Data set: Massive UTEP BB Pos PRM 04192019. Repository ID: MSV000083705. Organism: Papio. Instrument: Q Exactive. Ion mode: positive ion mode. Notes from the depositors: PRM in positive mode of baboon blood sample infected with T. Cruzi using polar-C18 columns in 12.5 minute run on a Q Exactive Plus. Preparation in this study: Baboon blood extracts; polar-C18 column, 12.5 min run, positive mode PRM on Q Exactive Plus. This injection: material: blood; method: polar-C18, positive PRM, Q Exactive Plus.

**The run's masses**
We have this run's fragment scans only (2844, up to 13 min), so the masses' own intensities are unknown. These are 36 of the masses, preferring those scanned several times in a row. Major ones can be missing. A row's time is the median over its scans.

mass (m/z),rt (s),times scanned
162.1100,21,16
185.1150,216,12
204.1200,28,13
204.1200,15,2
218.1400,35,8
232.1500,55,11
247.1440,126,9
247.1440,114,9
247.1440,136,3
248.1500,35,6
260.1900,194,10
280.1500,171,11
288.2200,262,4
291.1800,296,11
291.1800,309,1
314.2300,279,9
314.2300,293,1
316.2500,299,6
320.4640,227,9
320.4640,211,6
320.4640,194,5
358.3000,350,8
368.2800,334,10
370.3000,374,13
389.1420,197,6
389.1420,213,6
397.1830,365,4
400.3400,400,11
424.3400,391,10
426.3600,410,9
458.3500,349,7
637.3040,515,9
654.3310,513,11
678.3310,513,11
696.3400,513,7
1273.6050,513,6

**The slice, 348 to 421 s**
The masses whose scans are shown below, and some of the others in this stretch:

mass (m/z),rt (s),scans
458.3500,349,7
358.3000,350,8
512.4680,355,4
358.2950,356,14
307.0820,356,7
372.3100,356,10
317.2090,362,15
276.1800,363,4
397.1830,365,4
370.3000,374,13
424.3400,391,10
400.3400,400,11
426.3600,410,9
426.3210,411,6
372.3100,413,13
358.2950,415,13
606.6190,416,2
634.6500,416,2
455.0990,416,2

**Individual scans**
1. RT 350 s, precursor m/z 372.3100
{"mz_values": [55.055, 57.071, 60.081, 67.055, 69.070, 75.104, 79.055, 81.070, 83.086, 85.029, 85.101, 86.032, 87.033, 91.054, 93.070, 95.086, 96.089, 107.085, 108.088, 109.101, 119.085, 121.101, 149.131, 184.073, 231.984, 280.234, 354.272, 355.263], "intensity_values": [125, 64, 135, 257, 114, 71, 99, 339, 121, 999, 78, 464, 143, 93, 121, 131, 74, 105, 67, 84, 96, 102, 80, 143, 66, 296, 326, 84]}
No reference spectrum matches. No formula scored well. By mass alone: 95.086 C7H11+, 93.070 C7H9+, 91.054 C7H7+, 85.101 C6H13+, 85.029 C4H5O2+, 83.086 C6H11+, 81.070 C6H9+, 79.055 C6H7+, 69.070 C5H9+, 67.055 C5H7+, 60.081 C3H10N+, 57.071 C4H9+, 55.055 C4H7+. Commonly read as 85.029 (the acylcarnitine marker), though other structures fit.

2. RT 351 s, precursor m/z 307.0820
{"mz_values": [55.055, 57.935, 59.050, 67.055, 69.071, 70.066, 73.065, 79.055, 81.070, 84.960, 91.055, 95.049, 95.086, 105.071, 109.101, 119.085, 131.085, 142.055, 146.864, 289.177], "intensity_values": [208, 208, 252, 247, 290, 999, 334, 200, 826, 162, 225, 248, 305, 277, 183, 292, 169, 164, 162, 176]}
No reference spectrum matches. No formula scored well. By mass alone: 109.101 C8H13+, 105.071 C8H9+, 95.086 C7H11+, 91.055 C7H7+, 81.070 C6H9+, 79.055 C6H7+, 70.066 C4H8N+, 69.071 C5H9+, 67.055 C5H7+, 59.050 C3H7O+, 55.055 C4H7+. Commonly read as 91.055 (benzyl or tropylium), 70.066 (proline immonium), though other structures fit.

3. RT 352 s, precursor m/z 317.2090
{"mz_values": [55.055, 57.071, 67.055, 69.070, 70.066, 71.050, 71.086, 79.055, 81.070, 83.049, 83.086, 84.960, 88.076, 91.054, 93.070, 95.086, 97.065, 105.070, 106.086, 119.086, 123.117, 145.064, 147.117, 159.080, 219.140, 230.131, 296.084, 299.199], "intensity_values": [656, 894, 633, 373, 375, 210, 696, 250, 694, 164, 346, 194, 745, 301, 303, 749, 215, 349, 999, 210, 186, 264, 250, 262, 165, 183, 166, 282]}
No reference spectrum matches. Formula candidates: C15H29N2O5+ 0.54. The first would be C15H28N2O5 as [M+H]+. Under C15H29N2O5+: assigned product ions: 299.199 C15H27N2O4+, 219.140 C14H19O2+, 159.080 C11H11O+, 147.117 C11H15+, 145.064 C10H9O+, 123.117 C9H15+, 119.086 C9H11+, 106.086 C4H12NO2+, 105.070 C8H9+, 97.065 C6H9O+, 95.086 C7H11+, 93.070 C7H9+, 91.054 C7H7+, 88.076 C4H10NO+, 83.086 C6H11+, 83.049 C5H7O+, 81.070 C6H9+, 79.055 C6H7+, 71.086 C5H11+, 71.050 C4H7O+, 70.066 C4H8N+, 69.070 C5H9+, 67.055 C5H7+, 57.071 C4H9+, 55.055 C4H7+. Losses from the precursor: H2O to 299.199.

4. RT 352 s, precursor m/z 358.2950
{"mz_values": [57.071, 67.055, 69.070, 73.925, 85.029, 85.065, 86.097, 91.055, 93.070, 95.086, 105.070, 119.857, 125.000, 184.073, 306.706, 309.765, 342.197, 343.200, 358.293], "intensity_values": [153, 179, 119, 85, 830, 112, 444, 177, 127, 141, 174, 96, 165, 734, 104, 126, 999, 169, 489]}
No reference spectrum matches. No formula scored well. By mass alone: 105.070 C8H9+, 95.086 C7H11+, 93.070 C7H9+, 91.055 C7H7+, 86.097 C5H12N+, 85.029 C4H5O2+, 69.070 C5H9+, 67.055 C5H7+, 57.071 C4H9+. Commonly read as 91.055 (benzyl or tropylium), though other structures fit.

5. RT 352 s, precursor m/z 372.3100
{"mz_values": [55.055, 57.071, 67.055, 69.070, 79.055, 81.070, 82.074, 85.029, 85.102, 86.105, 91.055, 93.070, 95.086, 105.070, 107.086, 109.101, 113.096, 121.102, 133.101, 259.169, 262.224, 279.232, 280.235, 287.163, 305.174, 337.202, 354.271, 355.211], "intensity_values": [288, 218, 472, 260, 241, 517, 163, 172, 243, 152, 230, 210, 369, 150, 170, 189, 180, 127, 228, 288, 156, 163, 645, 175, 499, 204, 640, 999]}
Ion formula probably C21H42NO4+. Estimated probability 0.84. Class: Fatty Acyls. A better scan would help confirm this.
Peaks:
  279.232 C18H31O2+
  133.101 C10H13+
  121.102 C9H13+
  113.096 C7H13O+
  109.101 C8H13+
  107.086 C8H11+
  105.070 C8H9+
  95.086 C7H11+
  93.070 C7H9+
  91.055 C7H7+
  85.102 C6H13+
  85.029 C4H5O2+
  81.070 C6H9+
  79.055 C6H7+
  69.070 C5H9+
  67.055 C5H7+
  57.071 C4H9+
  55.055 C4H7+

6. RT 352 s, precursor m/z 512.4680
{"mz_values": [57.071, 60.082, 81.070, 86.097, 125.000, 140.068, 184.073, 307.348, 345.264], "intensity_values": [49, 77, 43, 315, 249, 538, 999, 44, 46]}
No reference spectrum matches. No formula scored well. By mass alone: 86.097 C5H12N+, 60.082 C3H10N+.

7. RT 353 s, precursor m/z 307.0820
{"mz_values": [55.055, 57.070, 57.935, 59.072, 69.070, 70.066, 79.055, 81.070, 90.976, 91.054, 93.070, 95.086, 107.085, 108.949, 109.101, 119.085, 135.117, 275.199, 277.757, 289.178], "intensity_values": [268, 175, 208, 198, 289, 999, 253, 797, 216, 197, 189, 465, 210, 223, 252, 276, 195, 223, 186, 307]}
Ion formula probably C16H11N4O3+. This spectrum alone may not be enough to confirm it.

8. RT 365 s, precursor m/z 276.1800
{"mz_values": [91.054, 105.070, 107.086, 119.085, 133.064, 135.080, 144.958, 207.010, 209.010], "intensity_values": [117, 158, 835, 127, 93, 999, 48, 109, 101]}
Ion formula probably C13H26NO5+. A better scan would help confirm this. Estimated probability 0.79.
Peaks:
  135.080 C9H11O+
  133.064 C9H9O+
  119.085 C9H11+
  107.086 C8H11+
  105.070 C8H9+
  91.054 C7H7+

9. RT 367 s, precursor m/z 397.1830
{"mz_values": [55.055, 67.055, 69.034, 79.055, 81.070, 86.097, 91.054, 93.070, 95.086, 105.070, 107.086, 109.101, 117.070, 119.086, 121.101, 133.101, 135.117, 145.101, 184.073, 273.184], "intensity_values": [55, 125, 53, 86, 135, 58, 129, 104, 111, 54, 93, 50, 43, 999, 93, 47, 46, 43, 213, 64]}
Likely formula C18H30O8 ([M+Na]+, ion C18H30NaO8+). A better scan would help confirm this. Estimated probability 0.80.
Peaks:
  273.184 C16H26NaO2+
  145.101 C11H13+
  135.117 C10H15+
  133.101 C10H13+
  121.101 C9H13+
  119.086 C9H11+
  117.070 C9H9+
  109.101 C8H13+
  107.086 C8H11+
  105.070 C8H9+
  95.086 C7H11+
  93.070 C7H9+
  91.054 C7H7+
  81.070 C6H9+
  79.055 C6H7+
  69.034 C4H5O+
  67.055 C5H7+
  55.055 C4H7+

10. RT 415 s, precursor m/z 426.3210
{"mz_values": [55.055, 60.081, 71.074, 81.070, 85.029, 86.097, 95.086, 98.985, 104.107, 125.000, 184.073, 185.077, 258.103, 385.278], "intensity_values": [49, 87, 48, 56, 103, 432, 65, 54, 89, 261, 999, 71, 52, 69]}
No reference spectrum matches. No formula scored well. By mass alone: 104.107 C5H14NO+, 95.086 C7H11+, 86.097 C5H12N+, 85.029 C4H5O2+, 81.070 C6H9+, 60.081 C3H10N+.

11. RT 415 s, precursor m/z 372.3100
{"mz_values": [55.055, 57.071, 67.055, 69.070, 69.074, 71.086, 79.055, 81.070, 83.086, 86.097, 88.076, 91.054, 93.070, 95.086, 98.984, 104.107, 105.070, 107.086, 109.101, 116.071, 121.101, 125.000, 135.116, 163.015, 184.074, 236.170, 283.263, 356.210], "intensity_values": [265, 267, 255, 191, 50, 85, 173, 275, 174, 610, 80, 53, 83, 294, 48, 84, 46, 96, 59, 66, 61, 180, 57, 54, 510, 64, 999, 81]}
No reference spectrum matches. No formula scored well. By mass alone: 116.071 C5H10NO2+, 109.101 C8H13+, 107.086 C8H11+, 104.107 C5H14NO+, 95.086 C7H11+, 93.070 C7H9+, 91.054 C7H7+, 88.076 C4H10NO+, 86.097 C5H12N+, 83.086 C6H11+, 81.070 C6H9+, 79.055 C6H7+, 71.086 C5H11+, 69.070 C5H9+, 67.055 C5H7+, 57.071 C4H9+, 55.055 C4H7+.

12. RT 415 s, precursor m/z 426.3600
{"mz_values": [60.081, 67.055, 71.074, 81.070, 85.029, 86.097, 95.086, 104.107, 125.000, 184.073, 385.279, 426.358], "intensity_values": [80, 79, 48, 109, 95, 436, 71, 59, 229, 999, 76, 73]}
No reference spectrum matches. No formula scored well. By mass alone: 104.107 C5H14NO+, 95.086 C7H11+, 86.097 C5H12N+, 85.029 C4H5O2+, 81.070 C6H9+, 67.055 C5H7+, 60.081 C3H10N+.

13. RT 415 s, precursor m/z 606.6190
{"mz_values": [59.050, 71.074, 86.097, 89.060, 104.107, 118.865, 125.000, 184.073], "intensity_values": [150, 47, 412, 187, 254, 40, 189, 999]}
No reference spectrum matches. No formula scored well. By mass alone: 104.107 C5H14NO+, 89.060 C4H9O2+, 86.097 C5H12N+, 59.050 C3H7O+. Commonly read as 104.107 (choline), 89.060 (polyethylene glycol unit), though other structures fit.

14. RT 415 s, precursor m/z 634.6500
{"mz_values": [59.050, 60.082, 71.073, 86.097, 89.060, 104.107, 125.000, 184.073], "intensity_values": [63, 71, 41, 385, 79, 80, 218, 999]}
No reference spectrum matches. No formula scored well. By mass alone: 104.107 C5H14NO+, 89.060 C4H9O2+, 86.097 C5H12N+, 60.082 C3H10N+, 59.050 C3H7O+.

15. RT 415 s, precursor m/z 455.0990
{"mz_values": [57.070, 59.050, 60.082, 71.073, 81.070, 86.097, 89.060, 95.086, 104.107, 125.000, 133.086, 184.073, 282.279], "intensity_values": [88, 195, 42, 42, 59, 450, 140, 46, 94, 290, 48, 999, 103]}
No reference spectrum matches. No formula scored well. By mass alone: 104.107 C5H14NO+, 89.060 C4H9O2+, 86.097 C5H12N+, 81.070 C6H9+, 59.050 C3H7O+, 57.070 C4H9+.

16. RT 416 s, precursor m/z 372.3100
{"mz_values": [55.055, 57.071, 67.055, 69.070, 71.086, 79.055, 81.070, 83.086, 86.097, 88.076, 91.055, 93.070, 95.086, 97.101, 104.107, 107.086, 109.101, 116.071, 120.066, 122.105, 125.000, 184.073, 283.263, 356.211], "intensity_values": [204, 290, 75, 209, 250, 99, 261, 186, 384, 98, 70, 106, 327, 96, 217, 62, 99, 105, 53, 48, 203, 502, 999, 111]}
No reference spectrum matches. No formula scored well. By mass alone: 120.066 C4H10NO3+, 116.071 C5H10NO2+, 107.086 C8H11+, 104.107 C5H14NO+, 97.101 C7H13+, 95.086 C7H11+, 93.070 C7H9+, 91.055 C7H7+, 88.076 C4H10NO+, 86.097 C5H12N+, 83.086 C6H11+, 81.070 C6H9+, 79.055 C6H7+, 71.086 C5H11+, 69.070 C5H9+, 67.055 C5H7+, 57.071 C4H9+, 55.055 C4H7+. Commonly read as 104.107 (choline), though other structures fit.

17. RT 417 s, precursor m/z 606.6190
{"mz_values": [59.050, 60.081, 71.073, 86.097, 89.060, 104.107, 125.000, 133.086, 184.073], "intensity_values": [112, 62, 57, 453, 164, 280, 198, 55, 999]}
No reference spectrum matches. No formula scored well. By mass alone: 104.107 C5H14NO+, 89.060 C4H9O2+, 86.097 C5H12N+, 60.081 C3H10N+, 59.050 C3H7O+. Commonly read as 104.107 (choline), 89.060 (polyethylene glycol unit), though other structures fit.

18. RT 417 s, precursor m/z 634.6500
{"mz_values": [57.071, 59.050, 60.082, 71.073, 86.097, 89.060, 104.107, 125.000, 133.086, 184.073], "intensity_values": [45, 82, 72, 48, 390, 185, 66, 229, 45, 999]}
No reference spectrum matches. No formula scored well. By mass alone: 104.107 C5H14NO+, 89.060 C4H9O2+, 86.097 C5H12N+, 60.082 C3H10N+, 59.050 C3H7O+. Commonly read as 89.060 (polyethylene glycol unit), though other structures fit.

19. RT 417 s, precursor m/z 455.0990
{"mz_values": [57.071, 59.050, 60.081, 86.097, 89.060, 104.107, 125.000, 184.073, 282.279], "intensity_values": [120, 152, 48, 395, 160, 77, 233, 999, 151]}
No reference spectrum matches. No formula scored well. By mass alone: 104.107 C5H14NO+, 89.060 C4H9O2+, 86.097 C5H12N+, 59.050 C3H7O+, 57.071 C4H9+. Commonly read as 89.060 (polyethylene glycol unit), though other structures fit.

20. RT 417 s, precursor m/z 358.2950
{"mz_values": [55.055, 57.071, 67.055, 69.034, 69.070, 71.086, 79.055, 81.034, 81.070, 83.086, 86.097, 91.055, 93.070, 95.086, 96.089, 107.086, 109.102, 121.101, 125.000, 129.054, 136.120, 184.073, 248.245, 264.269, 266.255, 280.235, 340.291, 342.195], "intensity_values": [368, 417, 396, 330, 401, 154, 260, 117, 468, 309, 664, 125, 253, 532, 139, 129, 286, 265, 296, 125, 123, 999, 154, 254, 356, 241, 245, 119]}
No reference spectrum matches. No formula scored well. By mass alone: 109.102 C8H13+, 107.086 C8H11+, 95.086 C7H11+, 93.070 C7H9+, 91.055 C7H7+, 86.097 C5H12N+, 83.086 C6H11+, 81.070 C6H9+, 79.055 C6H7+, 71.086 C5H11+, 69.070 C5H9+, 67.055 C5H7+, 57.071 C4H9+, 55.055 C4H7+.

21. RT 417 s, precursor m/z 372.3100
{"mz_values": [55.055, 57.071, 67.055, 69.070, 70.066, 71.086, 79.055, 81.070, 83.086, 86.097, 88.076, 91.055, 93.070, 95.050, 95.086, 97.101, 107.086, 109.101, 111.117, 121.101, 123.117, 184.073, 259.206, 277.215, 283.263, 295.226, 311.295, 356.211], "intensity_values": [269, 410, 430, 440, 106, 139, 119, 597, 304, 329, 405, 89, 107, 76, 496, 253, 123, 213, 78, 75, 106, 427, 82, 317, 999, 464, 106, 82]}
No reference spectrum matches. Formula candidates: C21H42NO4+ 0.79. Under C21H42NO4+: assigned ions: 311.295 C20H39O2+, 295.226 C18H31O3+, 283.263 C18H35O2+, 277.215 C18H29O2+, 259.206 C18H27O+, 123.117 C9H15+, 121.101 C9H13+, 111.117 C8H15+, 109.101 C8H13+, 107.086 C8H11+, 97.101 C7H13+, 95.086 C7H11+, 95.050 C6H7O+, 93.070 C7H9+, 91.055 C7H7+, 83.086 C6H11+, 81.070 C6H9+, 79.055 C6H7+, 71.086 C5H11+, 69.070 C5H9+, 67.055 C5H7+, 57.071 C4H9+, 55.055 C4H7+.

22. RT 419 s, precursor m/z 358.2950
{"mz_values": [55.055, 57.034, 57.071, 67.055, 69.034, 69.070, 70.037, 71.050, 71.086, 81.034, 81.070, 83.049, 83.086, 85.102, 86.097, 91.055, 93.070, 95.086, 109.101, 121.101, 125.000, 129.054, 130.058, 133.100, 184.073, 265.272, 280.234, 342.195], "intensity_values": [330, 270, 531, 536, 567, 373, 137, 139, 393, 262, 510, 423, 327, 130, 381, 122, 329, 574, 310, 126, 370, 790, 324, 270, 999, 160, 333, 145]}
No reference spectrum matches. No formula scored well. By mass alone: 95.086 C7H11+, 93.070 C7H9+, 91.055 C7H7+, 86.097 C5H12N+, 85.102 C6H13+, 83.086 C6H11+, 81.070 C6H9+, 71.086 C5H11+, 69.070 C5H9+, 67.055 C5H7+, 57.071 C4H9+, 57.034 C3H5O+, 55.055 C4H7+.

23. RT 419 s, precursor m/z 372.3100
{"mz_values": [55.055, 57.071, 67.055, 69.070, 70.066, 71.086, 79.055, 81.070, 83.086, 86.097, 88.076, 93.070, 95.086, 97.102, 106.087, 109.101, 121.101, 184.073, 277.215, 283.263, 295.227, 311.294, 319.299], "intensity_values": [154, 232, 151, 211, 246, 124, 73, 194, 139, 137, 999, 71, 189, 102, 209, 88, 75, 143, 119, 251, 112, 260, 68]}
Ion formula probably C21H42NO4+. Estimated probability 0.77.
Peaks:
  311.294 C20H39O2+ (CH3NO2 lost)
  295.227 C18H31O3+
  283.263 C18H35O2+ (C3H7NO2 lost)
  277.215 C18H29O2+
  121.101 C9H13+
  109.101 C8H13+
  97.102 C7H13+
  95.086 C7H11+
  93.070 C7H9+
  83.086 C6H11+
  81.070 C6H9+
  79.055 C6H7+
  71.086 C5H11+
  69.070 C5H9+
  67.055 C5H7+
  57.071 C4H9+
  55.055 C4H7+

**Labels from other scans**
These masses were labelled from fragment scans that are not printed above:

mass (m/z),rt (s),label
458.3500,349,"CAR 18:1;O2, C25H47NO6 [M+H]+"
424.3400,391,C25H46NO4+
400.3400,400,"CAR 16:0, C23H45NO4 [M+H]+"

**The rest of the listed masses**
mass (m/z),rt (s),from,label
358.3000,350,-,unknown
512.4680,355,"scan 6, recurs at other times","unknown (perhaps background, or a peak's tail)"
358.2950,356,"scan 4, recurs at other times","unknown (perhaps background, or a peak's tail)"
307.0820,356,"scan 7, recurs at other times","tentatively C16H11N4O3+ (perhaps background, or a peak's tail)"
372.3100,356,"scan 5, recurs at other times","tentatively C21H42NO4+ (perhaps background, or a peak's tail)"
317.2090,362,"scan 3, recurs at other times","unknown (perhaps background, or a peak's tail)"
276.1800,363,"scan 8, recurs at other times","tentatively C13H26NO5+ (perhaps background, or a peak's tail)"
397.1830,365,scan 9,probably C18H30O8 [M+Na]+
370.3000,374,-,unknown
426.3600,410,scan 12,unknown
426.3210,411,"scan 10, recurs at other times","unknown (perhaps background, or a peak's tail)"
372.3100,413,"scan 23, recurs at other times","tentatively C21H42NO4+ (perhaps background, or a peak's tail)"
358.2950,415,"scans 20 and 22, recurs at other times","unknown (perhaps background, or a peak's tail)"
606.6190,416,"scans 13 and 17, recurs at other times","unknown (perhaps background, or a peak's tail)"
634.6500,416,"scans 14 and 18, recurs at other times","unknown (perhaps background, or a peak's tail)"
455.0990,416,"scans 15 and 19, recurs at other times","unknown (perhaps background, or a peak's tail)"